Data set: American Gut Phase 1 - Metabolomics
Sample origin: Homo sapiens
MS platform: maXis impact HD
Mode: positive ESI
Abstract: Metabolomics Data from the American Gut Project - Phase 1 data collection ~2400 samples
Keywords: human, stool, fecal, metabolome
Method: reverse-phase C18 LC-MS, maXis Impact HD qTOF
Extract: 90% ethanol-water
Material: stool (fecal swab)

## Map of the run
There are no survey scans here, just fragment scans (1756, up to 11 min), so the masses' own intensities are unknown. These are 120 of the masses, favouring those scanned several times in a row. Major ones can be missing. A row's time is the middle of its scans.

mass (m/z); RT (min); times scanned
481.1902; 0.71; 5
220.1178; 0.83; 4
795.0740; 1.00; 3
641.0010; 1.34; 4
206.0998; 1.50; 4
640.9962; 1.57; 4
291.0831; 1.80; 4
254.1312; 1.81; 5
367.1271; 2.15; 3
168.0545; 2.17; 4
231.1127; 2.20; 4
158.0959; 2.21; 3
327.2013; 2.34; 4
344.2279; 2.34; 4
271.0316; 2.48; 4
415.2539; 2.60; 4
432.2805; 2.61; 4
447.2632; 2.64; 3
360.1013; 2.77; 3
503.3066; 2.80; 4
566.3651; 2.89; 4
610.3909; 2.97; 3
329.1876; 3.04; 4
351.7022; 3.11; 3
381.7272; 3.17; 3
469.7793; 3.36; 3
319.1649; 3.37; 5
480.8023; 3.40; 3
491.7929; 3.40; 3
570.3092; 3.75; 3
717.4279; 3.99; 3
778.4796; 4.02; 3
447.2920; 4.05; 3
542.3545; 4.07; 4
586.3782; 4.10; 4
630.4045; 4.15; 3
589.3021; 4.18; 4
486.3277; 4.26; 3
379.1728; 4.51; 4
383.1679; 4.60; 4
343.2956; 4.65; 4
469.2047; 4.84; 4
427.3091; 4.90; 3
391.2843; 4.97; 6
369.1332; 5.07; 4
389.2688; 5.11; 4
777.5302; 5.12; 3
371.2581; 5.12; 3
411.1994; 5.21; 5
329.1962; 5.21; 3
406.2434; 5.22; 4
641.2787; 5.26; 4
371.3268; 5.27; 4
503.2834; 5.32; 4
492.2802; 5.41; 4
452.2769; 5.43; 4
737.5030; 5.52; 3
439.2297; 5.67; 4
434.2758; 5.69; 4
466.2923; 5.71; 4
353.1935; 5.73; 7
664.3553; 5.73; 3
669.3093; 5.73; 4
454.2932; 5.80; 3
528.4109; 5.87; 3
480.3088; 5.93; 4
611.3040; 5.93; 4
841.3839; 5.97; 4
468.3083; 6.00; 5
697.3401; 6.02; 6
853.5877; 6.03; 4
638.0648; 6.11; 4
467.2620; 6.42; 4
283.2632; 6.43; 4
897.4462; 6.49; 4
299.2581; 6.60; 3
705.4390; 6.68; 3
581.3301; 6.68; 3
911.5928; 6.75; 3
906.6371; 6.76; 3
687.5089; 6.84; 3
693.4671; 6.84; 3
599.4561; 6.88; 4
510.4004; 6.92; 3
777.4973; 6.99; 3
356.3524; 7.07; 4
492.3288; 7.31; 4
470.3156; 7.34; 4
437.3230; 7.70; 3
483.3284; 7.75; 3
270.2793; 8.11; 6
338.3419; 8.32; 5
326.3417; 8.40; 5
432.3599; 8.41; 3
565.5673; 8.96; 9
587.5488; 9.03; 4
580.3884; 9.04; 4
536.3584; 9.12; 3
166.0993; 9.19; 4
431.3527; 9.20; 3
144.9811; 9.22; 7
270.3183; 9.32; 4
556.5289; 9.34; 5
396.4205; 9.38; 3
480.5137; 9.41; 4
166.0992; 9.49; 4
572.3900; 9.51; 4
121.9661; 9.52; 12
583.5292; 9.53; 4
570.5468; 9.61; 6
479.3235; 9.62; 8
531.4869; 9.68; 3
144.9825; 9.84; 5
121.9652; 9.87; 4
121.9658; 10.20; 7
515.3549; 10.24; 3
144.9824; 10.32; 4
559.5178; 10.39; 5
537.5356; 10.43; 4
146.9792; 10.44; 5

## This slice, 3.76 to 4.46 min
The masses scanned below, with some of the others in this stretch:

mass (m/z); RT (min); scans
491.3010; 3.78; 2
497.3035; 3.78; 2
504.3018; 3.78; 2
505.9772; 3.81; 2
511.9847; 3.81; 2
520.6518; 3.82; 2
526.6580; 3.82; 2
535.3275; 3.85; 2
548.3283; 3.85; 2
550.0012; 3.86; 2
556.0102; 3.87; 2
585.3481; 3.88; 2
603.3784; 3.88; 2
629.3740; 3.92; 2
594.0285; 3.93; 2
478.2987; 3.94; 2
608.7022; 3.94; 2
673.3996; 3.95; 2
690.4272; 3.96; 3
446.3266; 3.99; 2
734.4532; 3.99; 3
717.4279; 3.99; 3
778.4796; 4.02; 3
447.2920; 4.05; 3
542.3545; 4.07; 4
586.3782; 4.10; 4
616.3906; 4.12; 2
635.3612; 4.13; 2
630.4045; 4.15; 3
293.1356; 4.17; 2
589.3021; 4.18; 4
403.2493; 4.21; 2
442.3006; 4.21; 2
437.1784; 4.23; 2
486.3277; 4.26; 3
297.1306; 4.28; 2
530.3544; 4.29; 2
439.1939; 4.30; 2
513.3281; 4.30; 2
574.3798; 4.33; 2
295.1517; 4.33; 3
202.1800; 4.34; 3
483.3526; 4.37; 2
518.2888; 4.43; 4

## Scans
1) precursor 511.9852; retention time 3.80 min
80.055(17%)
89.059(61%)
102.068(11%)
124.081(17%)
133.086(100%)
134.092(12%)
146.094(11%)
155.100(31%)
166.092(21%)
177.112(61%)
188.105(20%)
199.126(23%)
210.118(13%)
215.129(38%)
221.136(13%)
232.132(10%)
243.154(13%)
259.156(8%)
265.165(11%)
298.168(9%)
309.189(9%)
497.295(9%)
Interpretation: Low-mass fragments fit 89.059 C4H9O2+. Often a marker: 89.059 (polyethylene glycol unit); isomers are possible.

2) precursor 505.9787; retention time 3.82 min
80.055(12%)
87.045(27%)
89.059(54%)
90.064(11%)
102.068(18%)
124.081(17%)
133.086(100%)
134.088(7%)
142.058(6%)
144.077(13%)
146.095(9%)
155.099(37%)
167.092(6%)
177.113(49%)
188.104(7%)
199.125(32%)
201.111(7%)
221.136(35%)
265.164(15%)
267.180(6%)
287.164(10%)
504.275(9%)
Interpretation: Low-mass fragments fit 89.059 C4H9O2+, 87.045 C4H7O2+. Often a marker: 89.059 (polyethylene glycol unit); isomers are possible.

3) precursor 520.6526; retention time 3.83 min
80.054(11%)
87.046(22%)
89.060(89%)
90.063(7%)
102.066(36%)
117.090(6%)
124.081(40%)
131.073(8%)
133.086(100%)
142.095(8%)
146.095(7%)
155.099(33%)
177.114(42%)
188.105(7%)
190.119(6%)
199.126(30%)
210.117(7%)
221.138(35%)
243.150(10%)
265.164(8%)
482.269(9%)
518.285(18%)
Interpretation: Low-mass fragments fit 102.066 C3H8N3O+, 89.060 C4H9O2+. Often a marker: 89.060 (polyethylene glycol unit); isomers are possible.

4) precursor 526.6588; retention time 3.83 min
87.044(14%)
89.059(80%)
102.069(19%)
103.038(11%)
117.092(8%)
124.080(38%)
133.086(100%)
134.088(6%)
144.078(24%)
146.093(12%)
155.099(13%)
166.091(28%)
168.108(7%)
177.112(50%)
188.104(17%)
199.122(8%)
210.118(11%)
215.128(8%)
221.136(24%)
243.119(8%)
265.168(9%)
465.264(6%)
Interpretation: Low-mass fragments fit 117.092 C6H13O2+, 103.038 C4H7O3+, 89.059 C4H9O2+, 87.044 C4H7O2+. Often a marker: 89.059 (polyethylene glycol unit); isomers are possible.

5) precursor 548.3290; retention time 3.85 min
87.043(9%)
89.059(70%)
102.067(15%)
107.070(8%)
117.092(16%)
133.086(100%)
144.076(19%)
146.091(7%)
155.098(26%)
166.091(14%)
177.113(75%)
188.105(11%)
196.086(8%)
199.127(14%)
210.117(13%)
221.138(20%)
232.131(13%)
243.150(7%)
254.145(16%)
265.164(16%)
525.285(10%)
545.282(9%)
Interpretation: Low-mass fragments fit 144.076 C5H10N3O2+, 107.070 C4H11O3+, 89.059 C4H9O2+. Often a marker: 89.059 (polyethylene glycol unit); isomers are possible.

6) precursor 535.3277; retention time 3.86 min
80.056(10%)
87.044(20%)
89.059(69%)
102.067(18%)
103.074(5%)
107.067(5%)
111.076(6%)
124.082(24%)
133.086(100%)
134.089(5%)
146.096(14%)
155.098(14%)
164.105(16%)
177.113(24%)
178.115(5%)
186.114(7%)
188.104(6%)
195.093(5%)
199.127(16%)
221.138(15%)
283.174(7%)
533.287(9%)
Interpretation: Best ion formula, uncertain: C30H47O8+. This scan alone may not settle the call.
Peak assignments: 87.044 C4H7O2+; 283.174 C12H27O7+

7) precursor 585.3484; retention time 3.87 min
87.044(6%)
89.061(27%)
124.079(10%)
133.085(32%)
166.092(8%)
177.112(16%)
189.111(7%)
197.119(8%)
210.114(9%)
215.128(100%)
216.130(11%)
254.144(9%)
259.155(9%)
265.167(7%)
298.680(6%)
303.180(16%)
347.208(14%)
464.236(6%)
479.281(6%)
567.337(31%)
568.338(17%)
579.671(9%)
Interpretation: C27H53O13+; most likely C27H52O13 as [M+H]+. No structure assigned.
Chance of each structure for C27H52O13 [M+H]+: O=C(O)CCCCCCCC(=O)OCCOCCOCCOCCOCCOCCOCCOCCOCCO (in silico): 0.10; C#CCOCCOCCOCCOCCOCCOCCOCCOCCOCCOCCOCCOCCO: 0.06; not listed: 0.84
Peak assignments: 87.044 C4H7O2+; 89.061 C4H9O2+; 177.112 C8H17O4+; 189.111 C9H17O4+; 215.128 C11H19O4+; 259.155 C13H23O5+; 303.180 C15H27O6+; 347.208 C17H31O7+; 567.337 C27H51O12+ (H2O lost)

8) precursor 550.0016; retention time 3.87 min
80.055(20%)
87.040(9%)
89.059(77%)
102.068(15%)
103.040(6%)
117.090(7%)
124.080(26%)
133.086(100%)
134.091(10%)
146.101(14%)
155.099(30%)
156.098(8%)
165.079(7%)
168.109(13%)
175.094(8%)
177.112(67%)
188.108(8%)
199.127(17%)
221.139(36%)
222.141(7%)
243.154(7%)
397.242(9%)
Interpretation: Low-mass fragments fit 103.040 C4H7O3+, 89.059 C4H9O2+. Often a marker: 89.059 (polyethylene glycol unit); isomers are possible.

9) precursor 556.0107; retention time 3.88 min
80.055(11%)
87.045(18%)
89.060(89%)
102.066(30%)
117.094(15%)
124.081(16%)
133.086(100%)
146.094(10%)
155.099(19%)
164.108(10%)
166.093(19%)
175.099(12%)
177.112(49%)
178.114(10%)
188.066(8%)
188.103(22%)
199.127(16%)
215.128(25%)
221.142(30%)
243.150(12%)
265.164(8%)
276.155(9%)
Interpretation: Low-mass fragments fit 164.108 C10H14NO+, 102.066 C3H8N3O+, 89.060 C4H9O2+, 87.045 C4H7O2+. Often a marker: 89.060 (polyethylene glycol unit); isomers are possible.

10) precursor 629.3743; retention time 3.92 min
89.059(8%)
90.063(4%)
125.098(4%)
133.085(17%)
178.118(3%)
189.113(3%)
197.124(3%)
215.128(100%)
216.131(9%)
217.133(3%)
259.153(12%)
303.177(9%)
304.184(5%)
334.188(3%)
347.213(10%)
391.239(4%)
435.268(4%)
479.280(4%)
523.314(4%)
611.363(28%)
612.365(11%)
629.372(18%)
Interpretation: C29H57O14+; most likely C29H56O14 as [M+H]+. No structure assigned. This scan alone may not settle the call.
Chance of each structure for C29H56O14 [M+H]+: C#CCOCCOCCOCCOCCOCCOCCOCCOCCOCCOCCOCCOCCOCCO: 0.35; not listed: 0.65
Peak assignments: 89.059 C4H9O2+; 215.128 C11H19O4+; 259.153 C13H23O5+; 523.314 C25H47O11+ (C4H10O3 lost); 611.363 C29H55O13+ (H2O lost); 629.372 precursor

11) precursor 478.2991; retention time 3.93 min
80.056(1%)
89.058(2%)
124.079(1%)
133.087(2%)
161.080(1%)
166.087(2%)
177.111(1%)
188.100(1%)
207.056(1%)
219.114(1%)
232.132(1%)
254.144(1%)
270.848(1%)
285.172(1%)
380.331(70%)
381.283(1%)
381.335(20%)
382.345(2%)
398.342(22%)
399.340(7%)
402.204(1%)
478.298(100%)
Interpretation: Best ion formula, uncertain: C27H44NO4S+. Likely class: Steroids and steroid derivatives.
Peak assignments: 380.331 C27H42N+ (H2O4S lost); 398.342 C27H44NO+ (SO3 lost); 478.298 precursor

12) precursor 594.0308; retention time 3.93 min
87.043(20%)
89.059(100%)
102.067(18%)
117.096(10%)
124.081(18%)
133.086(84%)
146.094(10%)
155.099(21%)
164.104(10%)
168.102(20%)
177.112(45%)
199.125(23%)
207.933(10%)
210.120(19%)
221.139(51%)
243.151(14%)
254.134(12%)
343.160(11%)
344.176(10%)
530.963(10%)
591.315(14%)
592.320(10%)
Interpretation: Low-mass fragments fit 89.059 C4H9O2+, 87.043 C4H7O2+. Often a marker: 89.059 (polyethylene glycol unit); isomers are possible.

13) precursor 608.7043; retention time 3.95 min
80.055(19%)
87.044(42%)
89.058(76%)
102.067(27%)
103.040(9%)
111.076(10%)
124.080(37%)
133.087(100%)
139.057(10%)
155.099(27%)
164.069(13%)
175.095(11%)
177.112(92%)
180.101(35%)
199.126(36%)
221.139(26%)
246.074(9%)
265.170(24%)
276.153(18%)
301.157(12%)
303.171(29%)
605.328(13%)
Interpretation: Low-mass fragments fit 103.040 C4H7O3+, 87.044 C4H7O2+.

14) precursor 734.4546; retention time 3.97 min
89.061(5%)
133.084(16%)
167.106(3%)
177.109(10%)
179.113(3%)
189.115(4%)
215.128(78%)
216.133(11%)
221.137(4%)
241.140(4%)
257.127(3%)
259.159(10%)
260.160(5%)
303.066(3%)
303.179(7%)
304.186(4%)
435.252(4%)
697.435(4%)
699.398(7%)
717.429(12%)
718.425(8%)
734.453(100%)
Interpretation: C33H68NO16+; most likely C33H64O16 as [M+NH4]+. No structure assigned. This scan alone may not settle the call.
Peak assignments: 215.128 C11H19O4+; 303.179 C15H27O6+; 717.429 C33H65O16+ (NH3 lost); 718.425 C32H64NO16+ (CH4 lost); 734.453 precursor

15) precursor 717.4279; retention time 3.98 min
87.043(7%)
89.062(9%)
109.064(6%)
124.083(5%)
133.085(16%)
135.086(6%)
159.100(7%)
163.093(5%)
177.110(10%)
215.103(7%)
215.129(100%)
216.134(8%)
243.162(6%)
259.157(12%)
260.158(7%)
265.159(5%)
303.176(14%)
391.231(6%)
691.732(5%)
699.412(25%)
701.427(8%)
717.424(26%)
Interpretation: Comes out with scan 14, and together they fit one molecule, C33H64O16, as [M+NH4]+ there and [M+H]+ here. That would make the ion C33H65O16+.
Chance of each structure for C33H64O16 [M+H]+: O=C(O)CCCCCCCC(=O)OCCOCCOCCOCCOCCOCCOCCOCCOCCOCCOCCOCCO (in silico): 0.19; not listed: 0.81
Peak assignments: 215.129 C11H19O4+; 265.159 C19H21O+; 303.176 C22H23O+; 391.231 C19H35O8+; 699.412 C33H63O15+ (H2O lost); 717.424 precursor

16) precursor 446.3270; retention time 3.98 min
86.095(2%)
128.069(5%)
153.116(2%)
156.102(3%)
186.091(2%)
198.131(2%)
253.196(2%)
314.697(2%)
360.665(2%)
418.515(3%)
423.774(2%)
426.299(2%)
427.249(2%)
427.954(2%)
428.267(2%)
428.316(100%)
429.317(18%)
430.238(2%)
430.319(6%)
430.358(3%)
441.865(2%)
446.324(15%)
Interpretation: Composition C27H44NO4+; not identified further. This scan alone may not settle the call.
Peak assignments: 428.316 C27H42NO3+ (H2O lost); 446.324 precursor

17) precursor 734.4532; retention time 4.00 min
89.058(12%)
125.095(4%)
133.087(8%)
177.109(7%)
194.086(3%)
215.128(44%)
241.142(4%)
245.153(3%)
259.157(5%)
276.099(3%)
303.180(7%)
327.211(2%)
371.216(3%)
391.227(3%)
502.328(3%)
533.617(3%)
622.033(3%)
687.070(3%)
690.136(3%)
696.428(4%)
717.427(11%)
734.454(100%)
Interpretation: C33H68NO16+; most likely C33H64O16 as [M+NH4]+. No structure assigned. This scan alone may not settle the call.
Chance of each structure for C33H64O16 [M+NH4]+: O=C(O)CCCCCCCC(=O)OCCOCCOCCOCCOCCOCCOCCOCCOCCOCCOCCOCCO (in silico): 0.16; not listed: 0.84
Peak assignments: 215.128 C11H19O4+; 245.153 C16H21O2+; 259.157 C16H21NO2+•; 303.180 C15H27O6+; 327.211 C25H27+; 391.227 C26H31O3+; 717.427 C33H65O16+ (NH3 lost); 734.454 precursor

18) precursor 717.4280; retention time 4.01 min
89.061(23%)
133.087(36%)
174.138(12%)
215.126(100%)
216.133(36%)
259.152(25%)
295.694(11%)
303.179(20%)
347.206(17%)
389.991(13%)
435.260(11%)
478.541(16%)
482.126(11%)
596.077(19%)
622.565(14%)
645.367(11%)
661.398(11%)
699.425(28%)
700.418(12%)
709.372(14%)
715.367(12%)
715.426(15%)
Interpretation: Elutes with scan 14, and the two masses fit one molecule, C33H64O16, as [M+NH4]+ there and [M+H]+ here. The ion is then C33H65O16+.

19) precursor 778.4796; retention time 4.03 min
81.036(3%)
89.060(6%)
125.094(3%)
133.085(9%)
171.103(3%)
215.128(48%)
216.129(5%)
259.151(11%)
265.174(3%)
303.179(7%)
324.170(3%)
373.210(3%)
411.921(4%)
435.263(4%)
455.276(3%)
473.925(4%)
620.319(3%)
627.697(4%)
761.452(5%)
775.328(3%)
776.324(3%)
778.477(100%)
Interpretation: C35H72NO17+; most likely C35H68O17 as [M+NH4]+. No structure assigned. This scan alone may not settle the call.
Chance of each structure for C35H68O17 [M+NH4]+: O=C(O)CCCCCCCC(=O)OCCOCCOCCOCCOCCOCCOCCOCCOCCOCCOCCOCCOCCO (in silico): 0.18; not listed: 0.82
Peak assignments: 89.060 C4H9O2+; 215.128 C11H19O4+; 303.179 C15H27O6+; 761.452 C35H69O17+ (NH3 lost); 778.477 precursor

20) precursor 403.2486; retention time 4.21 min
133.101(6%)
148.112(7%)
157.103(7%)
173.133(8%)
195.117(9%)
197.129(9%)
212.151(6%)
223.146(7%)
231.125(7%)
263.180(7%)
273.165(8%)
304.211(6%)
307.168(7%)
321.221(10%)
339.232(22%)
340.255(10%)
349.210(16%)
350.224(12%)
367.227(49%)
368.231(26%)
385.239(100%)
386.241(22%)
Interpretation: Level 3: C24H34O5 | [M+H]+ | Dehydrocholic acid or isomer | CC(CCC(=O)O)C1CCC2C3C(=O)CC4CC(=O)CCC4(C)C3CC(=O)C12C. (Lipids and lipid-like molecules > Steroids and steroid derivatives).
Peak assignments: 195.117 C15H15+; 321.221 C23H29O+; 339.232 C23H31O2+ (CH2O2 + H2O lost); 350.224 C24H30O2+•; 367.227 C24H31O3+ (2 H2O lost); 385.239 C24H33O4+ (H2O lost)

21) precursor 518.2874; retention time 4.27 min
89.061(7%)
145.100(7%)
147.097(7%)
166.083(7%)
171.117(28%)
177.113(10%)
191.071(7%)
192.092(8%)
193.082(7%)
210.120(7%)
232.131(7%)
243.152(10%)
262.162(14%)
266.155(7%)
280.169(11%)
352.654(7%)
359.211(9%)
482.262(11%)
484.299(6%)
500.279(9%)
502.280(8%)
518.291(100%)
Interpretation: Neutral losses: H2O to 500.279, H2S to 484.299. Low-mass fragments fit 171.117 C13H15+, 145.100 C11H13+, 89.061 C4H9O2+. Often a marker: 89.061 (polyethylene glycol unit); isomers are possible.

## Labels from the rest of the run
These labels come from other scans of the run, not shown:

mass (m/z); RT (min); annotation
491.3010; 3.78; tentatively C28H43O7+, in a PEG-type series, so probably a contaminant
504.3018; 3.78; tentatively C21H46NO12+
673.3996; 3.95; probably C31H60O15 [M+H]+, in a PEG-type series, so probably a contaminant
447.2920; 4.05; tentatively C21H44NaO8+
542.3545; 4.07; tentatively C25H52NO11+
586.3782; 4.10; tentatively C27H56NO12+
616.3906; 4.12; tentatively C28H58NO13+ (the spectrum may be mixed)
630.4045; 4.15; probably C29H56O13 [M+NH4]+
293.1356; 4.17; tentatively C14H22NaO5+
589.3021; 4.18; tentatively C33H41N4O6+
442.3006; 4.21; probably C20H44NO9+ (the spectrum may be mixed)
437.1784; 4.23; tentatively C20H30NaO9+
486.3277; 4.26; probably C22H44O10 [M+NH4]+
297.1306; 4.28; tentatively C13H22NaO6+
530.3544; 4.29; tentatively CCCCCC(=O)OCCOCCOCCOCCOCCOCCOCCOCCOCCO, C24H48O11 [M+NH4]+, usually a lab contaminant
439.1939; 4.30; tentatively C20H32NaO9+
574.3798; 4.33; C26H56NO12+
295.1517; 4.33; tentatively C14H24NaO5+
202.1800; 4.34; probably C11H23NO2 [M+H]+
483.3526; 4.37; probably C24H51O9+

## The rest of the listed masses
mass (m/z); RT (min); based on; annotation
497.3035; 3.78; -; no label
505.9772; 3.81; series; likely a PEG-type polymer or detergent, one of a series with steps of C2H4O
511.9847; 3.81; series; likely a PEG-type polymer or detergent, one of a series with steps of C2H4O
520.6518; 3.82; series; likely a PEG-type polymer or detergent, one of a series with steps of C2H4O
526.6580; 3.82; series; likely a PEG-type polymer or detergent, one of a series with steps of C2H4O
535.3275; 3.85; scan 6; tentatively C30H47O8+, in a PEG-type series, so probably a contaminant
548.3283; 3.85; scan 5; no label
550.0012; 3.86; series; likely a PEG-type polymer or detergent, one of a series with steps of C2H4O
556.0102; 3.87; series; likely a PEG-type polymer or detergent, one of a series with steps of C2H4O
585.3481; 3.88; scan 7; probably C27H52O13 [M+H]+, in a PEG-type series, so probably a contaminant
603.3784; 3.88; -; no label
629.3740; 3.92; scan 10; probably C29H56O14 [M+H]+, in a PEG-type series, so probably a contaminant
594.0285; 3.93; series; likely a PEG-type polymer or detergent, one of a series with steps of C2H4O
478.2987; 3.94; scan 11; tentatively C27H44NO4S+
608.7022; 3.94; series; likely a PEG-type polymer or detergent, one of a series with steps of C2H4O
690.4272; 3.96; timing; probably [M+NH4]+ of the molecule that gives 673.3996 (C31H60O15), in a PEG-type series, so probably a contaminant
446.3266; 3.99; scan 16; probably C27H44NO4+
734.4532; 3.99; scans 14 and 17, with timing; probably [M+NH4]+ of the molecule that gives 717.4279 (C33H64O16), in a PEG-type series, so probably a contaminant
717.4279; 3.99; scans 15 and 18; probably C33H64O16 [M+H]+, in a PEG-type series, so probably a contaminant
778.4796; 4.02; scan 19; probably C35H68O17 [M+NH4]+, in a PEG-type series, so probably a contaminant
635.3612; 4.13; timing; probably [M+Na]+ of the molecule that gives 630.4045 (C29H56O13)
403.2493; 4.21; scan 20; tentatively Dehydrocholic acid or an isomer, C24H34O5 [M+H]+
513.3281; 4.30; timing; probably [M+H]+ of the molecule that gives 530.3544 (tentatively CCCCCC(=O)OCCOCCOCCOCCOCCOCCOCCOCCOCCO), usually a lab contaminant
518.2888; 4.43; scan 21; no label

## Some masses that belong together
- At 3.95 min, 2 masses probably come from one molecule, C31H60O15, in a PEG-type series, so probably a contaminant: 673.3996 [M+H]+ and 690.4272 [M+NH4]+.
- At 3.99 min, 2 masses probably come from one molecule, C33H64O16, in a PEG-type series, so probably a contaminant: 717.4279 [M+H]+ and 734.4532 [M+NH4]+.
- At 4.15 min, 2 masses probably come from one molecule, C29H56O13: 630.4045 [M+NH4]+ and 635.3612 [M+Na]+.
- At 4.29 min, 2 masses probably come from one molecule, tentatively CCCCCC(=O)OCCOCCOCCOCCOCCOCCOCCOCCOCCO (C24H48O11), usually a lab contaminant: 530.3544 [M+NH4]+ and 513.3281 [M+H]+.